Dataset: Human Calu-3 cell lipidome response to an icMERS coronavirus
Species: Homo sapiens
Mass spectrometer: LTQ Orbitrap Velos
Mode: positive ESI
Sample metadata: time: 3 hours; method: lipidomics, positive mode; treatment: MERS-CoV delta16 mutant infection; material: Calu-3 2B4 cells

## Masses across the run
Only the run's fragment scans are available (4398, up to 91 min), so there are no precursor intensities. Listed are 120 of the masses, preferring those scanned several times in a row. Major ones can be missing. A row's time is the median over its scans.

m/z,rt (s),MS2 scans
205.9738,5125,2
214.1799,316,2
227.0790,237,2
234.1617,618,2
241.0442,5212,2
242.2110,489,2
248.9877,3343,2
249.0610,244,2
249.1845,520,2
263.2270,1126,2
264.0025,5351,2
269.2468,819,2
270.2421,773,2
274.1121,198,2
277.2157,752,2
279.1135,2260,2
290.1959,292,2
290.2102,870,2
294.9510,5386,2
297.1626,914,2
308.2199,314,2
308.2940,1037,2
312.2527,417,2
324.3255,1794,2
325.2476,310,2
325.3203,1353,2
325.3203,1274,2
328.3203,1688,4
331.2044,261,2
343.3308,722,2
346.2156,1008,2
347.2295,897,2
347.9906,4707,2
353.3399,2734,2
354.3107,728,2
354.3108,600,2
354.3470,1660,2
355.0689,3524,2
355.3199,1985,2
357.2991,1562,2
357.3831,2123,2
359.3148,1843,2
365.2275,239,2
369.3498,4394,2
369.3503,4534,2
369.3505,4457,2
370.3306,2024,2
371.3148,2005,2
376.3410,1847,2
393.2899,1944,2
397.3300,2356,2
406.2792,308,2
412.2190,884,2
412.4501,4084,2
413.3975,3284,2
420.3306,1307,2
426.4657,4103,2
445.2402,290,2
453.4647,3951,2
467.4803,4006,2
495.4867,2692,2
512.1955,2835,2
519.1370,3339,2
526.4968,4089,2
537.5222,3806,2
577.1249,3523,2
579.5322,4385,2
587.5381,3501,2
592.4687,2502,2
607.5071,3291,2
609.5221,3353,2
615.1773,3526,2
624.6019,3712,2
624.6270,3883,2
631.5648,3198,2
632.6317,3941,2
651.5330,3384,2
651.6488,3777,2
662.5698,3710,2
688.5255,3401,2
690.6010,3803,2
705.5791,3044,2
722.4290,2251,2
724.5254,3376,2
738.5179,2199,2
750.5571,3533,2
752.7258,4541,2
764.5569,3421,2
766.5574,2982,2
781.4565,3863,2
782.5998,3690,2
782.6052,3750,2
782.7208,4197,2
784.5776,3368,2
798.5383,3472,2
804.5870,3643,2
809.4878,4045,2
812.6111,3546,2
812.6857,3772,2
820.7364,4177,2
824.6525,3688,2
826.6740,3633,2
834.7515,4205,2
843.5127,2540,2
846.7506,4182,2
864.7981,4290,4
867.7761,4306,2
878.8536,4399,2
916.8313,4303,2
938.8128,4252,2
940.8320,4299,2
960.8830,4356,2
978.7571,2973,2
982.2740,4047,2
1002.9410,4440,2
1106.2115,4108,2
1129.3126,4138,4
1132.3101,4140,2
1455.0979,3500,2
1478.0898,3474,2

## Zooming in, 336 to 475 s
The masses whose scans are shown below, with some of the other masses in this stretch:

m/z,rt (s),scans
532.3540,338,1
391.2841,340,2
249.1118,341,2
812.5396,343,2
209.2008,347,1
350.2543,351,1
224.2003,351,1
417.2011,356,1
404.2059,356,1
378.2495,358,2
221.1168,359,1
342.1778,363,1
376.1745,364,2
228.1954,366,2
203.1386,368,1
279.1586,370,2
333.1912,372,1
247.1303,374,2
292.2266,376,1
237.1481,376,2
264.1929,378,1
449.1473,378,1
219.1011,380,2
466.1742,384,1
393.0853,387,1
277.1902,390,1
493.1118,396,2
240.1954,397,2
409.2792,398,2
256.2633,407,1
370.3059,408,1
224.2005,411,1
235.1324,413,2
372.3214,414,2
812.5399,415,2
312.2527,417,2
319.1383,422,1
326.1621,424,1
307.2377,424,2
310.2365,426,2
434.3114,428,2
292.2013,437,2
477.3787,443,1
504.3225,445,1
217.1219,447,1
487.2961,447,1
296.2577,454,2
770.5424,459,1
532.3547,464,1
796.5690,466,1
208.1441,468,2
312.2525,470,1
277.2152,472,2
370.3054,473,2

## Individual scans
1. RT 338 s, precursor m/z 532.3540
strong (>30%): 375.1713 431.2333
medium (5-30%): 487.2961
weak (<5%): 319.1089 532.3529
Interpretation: Neutral losses: C2H7N to 487.2961. Ranked ion formulas (unconfirmed): C31H51NO4P+ 0.26.

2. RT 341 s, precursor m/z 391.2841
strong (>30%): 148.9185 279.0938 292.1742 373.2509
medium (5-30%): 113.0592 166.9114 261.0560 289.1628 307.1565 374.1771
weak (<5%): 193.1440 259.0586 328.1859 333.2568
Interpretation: Best ion formula, uncertain: C24H39O4+. A better scan would help confirm this. Some main peaks are unassigned, so the spectrum may be mixed.

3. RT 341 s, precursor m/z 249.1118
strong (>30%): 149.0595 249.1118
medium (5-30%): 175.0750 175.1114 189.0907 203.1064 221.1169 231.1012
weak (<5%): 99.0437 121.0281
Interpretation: The ion is C14H17O4+.
Annotated peaks: 249.1118 = C14H17O4+ (precursor); 231.1012 = C14H15O3+ (H2O lost); 221.1169 = C13H17O3+ (CO lost); 203.1064 = C13H15O2+ (CH2O2 lost); 189.0907 = C12H13O2+ (C2H4O2 lost); 175.1114 = C12H15O+ (C2H2O3 lost); 175.0750 = C11H11O2+ (C3H6O2 lost); 149.0595 = C9H9O2+; 121.0281 = C7H5O2+; 99.0437 = C5H7O2+

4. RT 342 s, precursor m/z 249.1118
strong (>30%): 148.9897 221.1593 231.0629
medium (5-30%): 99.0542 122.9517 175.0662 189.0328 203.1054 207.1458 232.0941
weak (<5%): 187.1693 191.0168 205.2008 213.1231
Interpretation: The ion is C14H17O4+. A better scan would help confirm this. Some main peaks are unassigned, so the spectrum may be mixed.

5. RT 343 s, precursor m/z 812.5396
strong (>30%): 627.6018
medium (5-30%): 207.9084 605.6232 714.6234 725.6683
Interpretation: Best ion formula, uncertain: C44H79NO10P+. Another ion of the same compound would help confirm this.

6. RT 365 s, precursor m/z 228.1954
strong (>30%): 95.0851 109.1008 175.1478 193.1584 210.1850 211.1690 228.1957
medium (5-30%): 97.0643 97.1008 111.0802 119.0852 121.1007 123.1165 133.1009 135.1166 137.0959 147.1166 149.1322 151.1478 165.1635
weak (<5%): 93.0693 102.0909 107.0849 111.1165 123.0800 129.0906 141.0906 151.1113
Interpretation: The ion is C13H26NO2+. Likely class: Fatty Acyls.
Annotated peaks: 228.1957 = C13H26NO2+ (precursor); 211.1690 = C13H23O2+ (NH3 lost); 210.1850 = C13H24NO+ (H2O lost); 193.1584 = C13H21O+ (H2O + NH3 lost); 175.1478 = C13H19+ (2 H2O + NH3 lost); 165.1635 = C12H21+ (CH5NO2 lost); 151.1478 = C11H19+ (C2H7NO2 lost); 151.1113 = C10H15O+; 149.1322 = C11H17+; 147.1166 = C11H15+; 135.1166 = C10H15+; 133.1009 = C10H13+; 123.1165 = C9H15+; 123.0800 = C8H11O+; 121.1007 = C9H13+; 119.0852 = C9H11+; 111.1165 = C8H15+; 111.0802 = C7H11O+; 109.1008 = C8H13+; 97.1008 = C7H13+; 97.0643 = C6H9O+; 95.0851 = C7H11+; 93.0693 = C7H9+

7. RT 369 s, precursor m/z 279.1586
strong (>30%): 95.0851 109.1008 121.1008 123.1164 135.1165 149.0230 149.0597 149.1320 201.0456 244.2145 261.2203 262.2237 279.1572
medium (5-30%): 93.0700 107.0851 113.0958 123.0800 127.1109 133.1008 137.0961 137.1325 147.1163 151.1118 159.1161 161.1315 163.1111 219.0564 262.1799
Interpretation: The ion is C16H23O4+.
Annotated peaks: 279.1572 = C16H23O4+ (precursor); 163.1111 = C11H15O+; 161.1315 = C12H17+; 159.1161 = C12H15+; 151.1118 = C10H15O+; 149.1320 = C11H17+; 149.0597 = C9H9O2+; 149.0230 = C8H5O3+; 147.1163 = C11H15+; 137.1325 = C10H17+; 137.0961 = C9H13O+; 135.1165 = C10H15+; 133.1008 = C10H13+; 127.1109 = C8H15O+; 123.1164 = C9H15+; 123.0800 = C8H11O+; 121.1008 = C9H13+; 113.0958 = C7H13O+; 109.1008 = C8H13+; 107.0851 = C8H11+; 95.0851 = C7H11+; 93.0700 = C7H9+

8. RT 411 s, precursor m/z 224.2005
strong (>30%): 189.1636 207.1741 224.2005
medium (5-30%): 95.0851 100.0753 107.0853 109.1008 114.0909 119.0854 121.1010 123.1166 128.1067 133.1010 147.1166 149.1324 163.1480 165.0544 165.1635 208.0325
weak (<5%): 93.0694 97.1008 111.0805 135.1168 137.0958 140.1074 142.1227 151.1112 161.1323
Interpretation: A weak lead: FA 14:2 amide, C14H25NO, [M+H]+.
Annotated peaks: 224.2005 = C14H26NO+ (precursor); 207.1741 = C14H23O+ (NH3 lost); 189.1636 = C14H21+ (H2O + NH3 lost); 165.1635 = C12H21+ (C2H5NO lost); 163.1480 = C12H19+ (C2H7NO lost); 161.1323 = C12H17+; 149.1324 = C11H17+ (C3H9NO lost); 147.1166 = C11H15+; 142.1227 = C8H16NO+ (C6H10 lost); 137.0958 = C9H13O+ (C5H13N lost); 135.1168 = C10H15+ (C4H11NO lost); 128.1067 = C7H14NO+ (C7H12 lost); 123.1166 = C9H15+; 121.1010 = C9H13+; 119.0854 = C9H11+; 114.0909 = C6H12NO+; 111.0805 = C7H11O+; 109.1008 = C8H13+; 107.0853 = C8H11+; 100.0753 = C5H10NO+; 97.1008 = C7H13+; 95.0851 = C7H11+; 93.0694 = C7H9+

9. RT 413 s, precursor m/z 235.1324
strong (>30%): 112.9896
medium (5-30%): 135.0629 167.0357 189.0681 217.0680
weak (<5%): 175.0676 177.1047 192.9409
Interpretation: The ion is C14H19O3+. A better scan would help confirm this. Some main peaks are unassigned, so the spectrum may be mixed.

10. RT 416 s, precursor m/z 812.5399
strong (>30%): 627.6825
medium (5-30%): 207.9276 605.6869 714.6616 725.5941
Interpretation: Best ion formula, uncertain: C44H79NO10P+. A better scan would help confirm this. Some main peaks are unassigned, so the spectrum may be mixed.

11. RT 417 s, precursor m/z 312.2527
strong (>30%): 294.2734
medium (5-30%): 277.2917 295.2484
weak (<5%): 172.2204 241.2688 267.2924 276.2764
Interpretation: The ion is C18H34NO3+. A better scan would help confirm this. Some main peaks are unassigned, so the spectrum may be mixed.

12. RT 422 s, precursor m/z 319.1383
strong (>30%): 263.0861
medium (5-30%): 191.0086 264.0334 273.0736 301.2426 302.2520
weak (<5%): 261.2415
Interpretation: Best ion formula, uncertain: C14H23O8+. Another ion of the same compound would help confirm this. Some main peaks are unassigned, so the spectrum may be mixed.

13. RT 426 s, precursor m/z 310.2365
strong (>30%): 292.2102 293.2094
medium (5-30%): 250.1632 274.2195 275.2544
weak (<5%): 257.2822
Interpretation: The ion is C18H32NO3+. A better scan would help confirm this.

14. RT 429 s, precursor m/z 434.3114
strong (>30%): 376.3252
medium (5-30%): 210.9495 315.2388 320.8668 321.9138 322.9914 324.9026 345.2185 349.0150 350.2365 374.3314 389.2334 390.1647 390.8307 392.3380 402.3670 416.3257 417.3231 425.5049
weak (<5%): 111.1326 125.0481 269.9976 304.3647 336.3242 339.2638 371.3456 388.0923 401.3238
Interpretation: Best ion formula, uncertain: C23H40N5O3+. A better scan would help confirm this. Some main peaks are unassigned, so the spectrum may be mixed.

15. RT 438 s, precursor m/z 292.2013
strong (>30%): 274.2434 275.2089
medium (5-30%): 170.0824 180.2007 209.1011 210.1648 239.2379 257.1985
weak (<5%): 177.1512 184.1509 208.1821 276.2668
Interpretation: Best ion formula, uncertain: C16H26N3O2+. A better scan would help confirm this. Some main peaks are unassigned, so the spectrum may be mixed.

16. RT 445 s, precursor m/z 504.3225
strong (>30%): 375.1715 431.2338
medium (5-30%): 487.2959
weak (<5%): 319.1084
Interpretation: Best ion formula, uncertain: C29H47NO4P+.
Chance of each structure for C29H43O4P [M+NH4]+: CC(C)(C)c1cc2c(c(C(C)(C)C)c1)OP(=O)(O)Oc1c(cc(C(C)(C)C)cc1C(C)(C)C)C2 0.47; other 0.53
Annotated peaks: 487.2959 = C29H44O4P+ (NH3 lost); 431.2338 = C25H36O4P+ (C4H11N lost); 375.1715 = C21H28O4P+; 319.1084 = C17H20O4P+

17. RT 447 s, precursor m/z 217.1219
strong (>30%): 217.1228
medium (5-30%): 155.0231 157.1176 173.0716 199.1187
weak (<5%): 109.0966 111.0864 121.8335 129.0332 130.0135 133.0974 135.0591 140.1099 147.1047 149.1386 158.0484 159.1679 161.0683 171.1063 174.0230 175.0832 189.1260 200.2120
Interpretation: Best ion formula, uncertain: C14H17O2+. A better scan would help confirm this.

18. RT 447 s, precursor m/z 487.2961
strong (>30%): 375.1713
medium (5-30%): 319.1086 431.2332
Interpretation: Tentatively CC(C)(C)c1cc2c(c(C(C)(C)C)c1)OP(=O)(O)Oc1c(cc(C(C)(C)C)cc1C(C)(C)C)C2 (C29H43O4P, [M+H]+).
Chance of each structure for C29H43O4P [M+H]+: CC(C)(C)c1cc2c(c(C(C)(C)C)c1)OP(=O)(O)Oc1c(cc(C(C)(C)C)cc1C(C)(C)C)C2 0.54; CC(C)(C)c1ccc2c(C(C)(C)C)c1Cc1c(C(C)(C)C)ccc(c1C(C)(C)C)OP(=O)(O)O2 0.04; COP1(=O)Oc2c(cc(C(C)(C)C)cc2C(C)(C)C)-c2cc(C(C)(C)C)cc(C(C)(C)C)c2O1 0.04; CC(C)(C)c1cc2c(c(C(C)(C)C)c1)Cc1c(cc(C(C)(C)C)cc1C(C)(C)C)OP(=O)(O)O2 0.04; other 0.34
Annotated peaks: 431.2332 = C25H36O4P+ (C4H8 lost); 375.1713 = C21H28O4P+; 319.1086 = C17H20O4P+

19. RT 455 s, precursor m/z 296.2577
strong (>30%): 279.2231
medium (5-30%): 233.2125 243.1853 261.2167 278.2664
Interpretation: Best ion formula, uncertain: C18H34NO2+. Some main peaks are unassigned, so the spectrum may be mixed.

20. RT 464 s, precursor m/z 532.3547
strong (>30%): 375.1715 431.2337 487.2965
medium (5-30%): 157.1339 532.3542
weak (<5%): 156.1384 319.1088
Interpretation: Neutral losses: C2H7N to 487.2965. Small ions: 157.1339 C8H17N2O+. Ranked ion formulas (unconfirmed): C30H50N3O3S+ 0.18.

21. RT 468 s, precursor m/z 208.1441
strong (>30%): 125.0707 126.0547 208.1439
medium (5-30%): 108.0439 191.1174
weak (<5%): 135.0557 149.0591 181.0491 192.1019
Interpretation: Best ion formula, uncertain: C11H18N3O+.

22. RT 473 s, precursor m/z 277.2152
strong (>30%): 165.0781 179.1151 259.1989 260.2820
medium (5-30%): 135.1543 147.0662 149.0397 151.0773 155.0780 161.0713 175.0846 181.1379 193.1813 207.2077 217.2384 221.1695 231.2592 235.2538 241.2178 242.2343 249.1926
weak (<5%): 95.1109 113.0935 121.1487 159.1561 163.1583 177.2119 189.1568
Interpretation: The ion is C18H29O2+. A better scan would help confirm this. Some main peaks are unassigned, so the spectrum may be mixed.

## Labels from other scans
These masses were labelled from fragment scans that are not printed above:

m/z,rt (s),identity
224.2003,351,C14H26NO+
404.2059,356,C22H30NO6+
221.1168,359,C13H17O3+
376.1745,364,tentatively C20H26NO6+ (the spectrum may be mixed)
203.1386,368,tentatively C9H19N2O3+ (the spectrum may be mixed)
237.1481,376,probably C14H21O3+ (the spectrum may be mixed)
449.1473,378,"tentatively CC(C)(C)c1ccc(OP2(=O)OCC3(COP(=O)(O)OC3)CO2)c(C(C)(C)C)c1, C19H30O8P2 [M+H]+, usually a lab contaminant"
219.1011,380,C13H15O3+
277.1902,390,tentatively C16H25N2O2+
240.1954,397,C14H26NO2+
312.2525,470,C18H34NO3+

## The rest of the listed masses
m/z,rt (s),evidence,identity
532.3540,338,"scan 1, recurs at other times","unknown (perhaps background, or a peak's tail)"
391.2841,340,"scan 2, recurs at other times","tentatively C24H39O4+ (the spectrum may be mixed) (perhaps background, or a peak's tail)"
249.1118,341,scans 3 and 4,C14H17O4+
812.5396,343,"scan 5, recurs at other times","tentatively C44H79NO10P+ (perhaps background, or a peak's tail)"
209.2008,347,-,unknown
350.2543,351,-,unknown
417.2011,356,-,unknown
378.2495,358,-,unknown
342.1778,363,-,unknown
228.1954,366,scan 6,C13H26NO2+
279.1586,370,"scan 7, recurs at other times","C16H23O4+ (perhaps background, or a peak's tail)"
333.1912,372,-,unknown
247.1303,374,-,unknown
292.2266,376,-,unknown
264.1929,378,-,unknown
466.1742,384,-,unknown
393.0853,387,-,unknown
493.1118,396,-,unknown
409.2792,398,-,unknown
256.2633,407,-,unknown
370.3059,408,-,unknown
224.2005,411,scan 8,"tentatively FA 14:2 amide, C14H25NO [M+H]+"
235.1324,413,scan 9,probably C14H19O3+ (the spectrum may be mixed)
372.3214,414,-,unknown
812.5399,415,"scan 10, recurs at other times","tentatively C44H79NO10P+ (the spectrum may be mixed) (perhaps background, or a peak's tail)"
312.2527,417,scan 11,probably C18H34NO3+ (the spectrum may be mixed)
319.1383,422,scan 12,tentatively C14H23O8+ (the spectrum may be mixed)
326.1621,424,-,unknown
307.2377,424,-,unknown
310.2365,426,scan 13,probably C18H32NO3+
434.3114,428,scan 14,tentatively C23H40N5O3+ (the spectrum may be mixed)
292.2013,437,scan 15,tentatively C16H26N3O2+ (the spectrum may be mixed)
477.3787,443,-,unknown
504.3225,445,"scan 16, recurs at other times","tentatively C29H47NO4P+ (perhaps background, or a peak's tail)"
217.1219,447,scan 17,tentatively C14H17O2+
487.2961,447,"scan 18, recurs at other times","tentatively CC(C)(C)c1cc2c(c(C(C)(C)C)c1)OP(=O)(O)Oc1c(cc(C(C)(C)C)cc1C(C)(C)C)C2, C29H43O4P [M+H]+, usually a lab contaminant (perhaps background, or a peak's tail)"
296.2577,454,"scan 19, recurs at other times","tentatively C18H34NO2+ (the spectrum may be mixed) (perhaps background, or a peak's tail)"
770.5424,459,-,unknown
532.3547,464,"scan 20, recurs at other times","unknown (perhaps background, or a peak's tail)"
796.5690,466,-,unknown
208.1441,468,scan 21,tentatively C11H18N3O+
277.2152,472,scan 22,probably C18H29O2+ (the spectrum may be mixed)
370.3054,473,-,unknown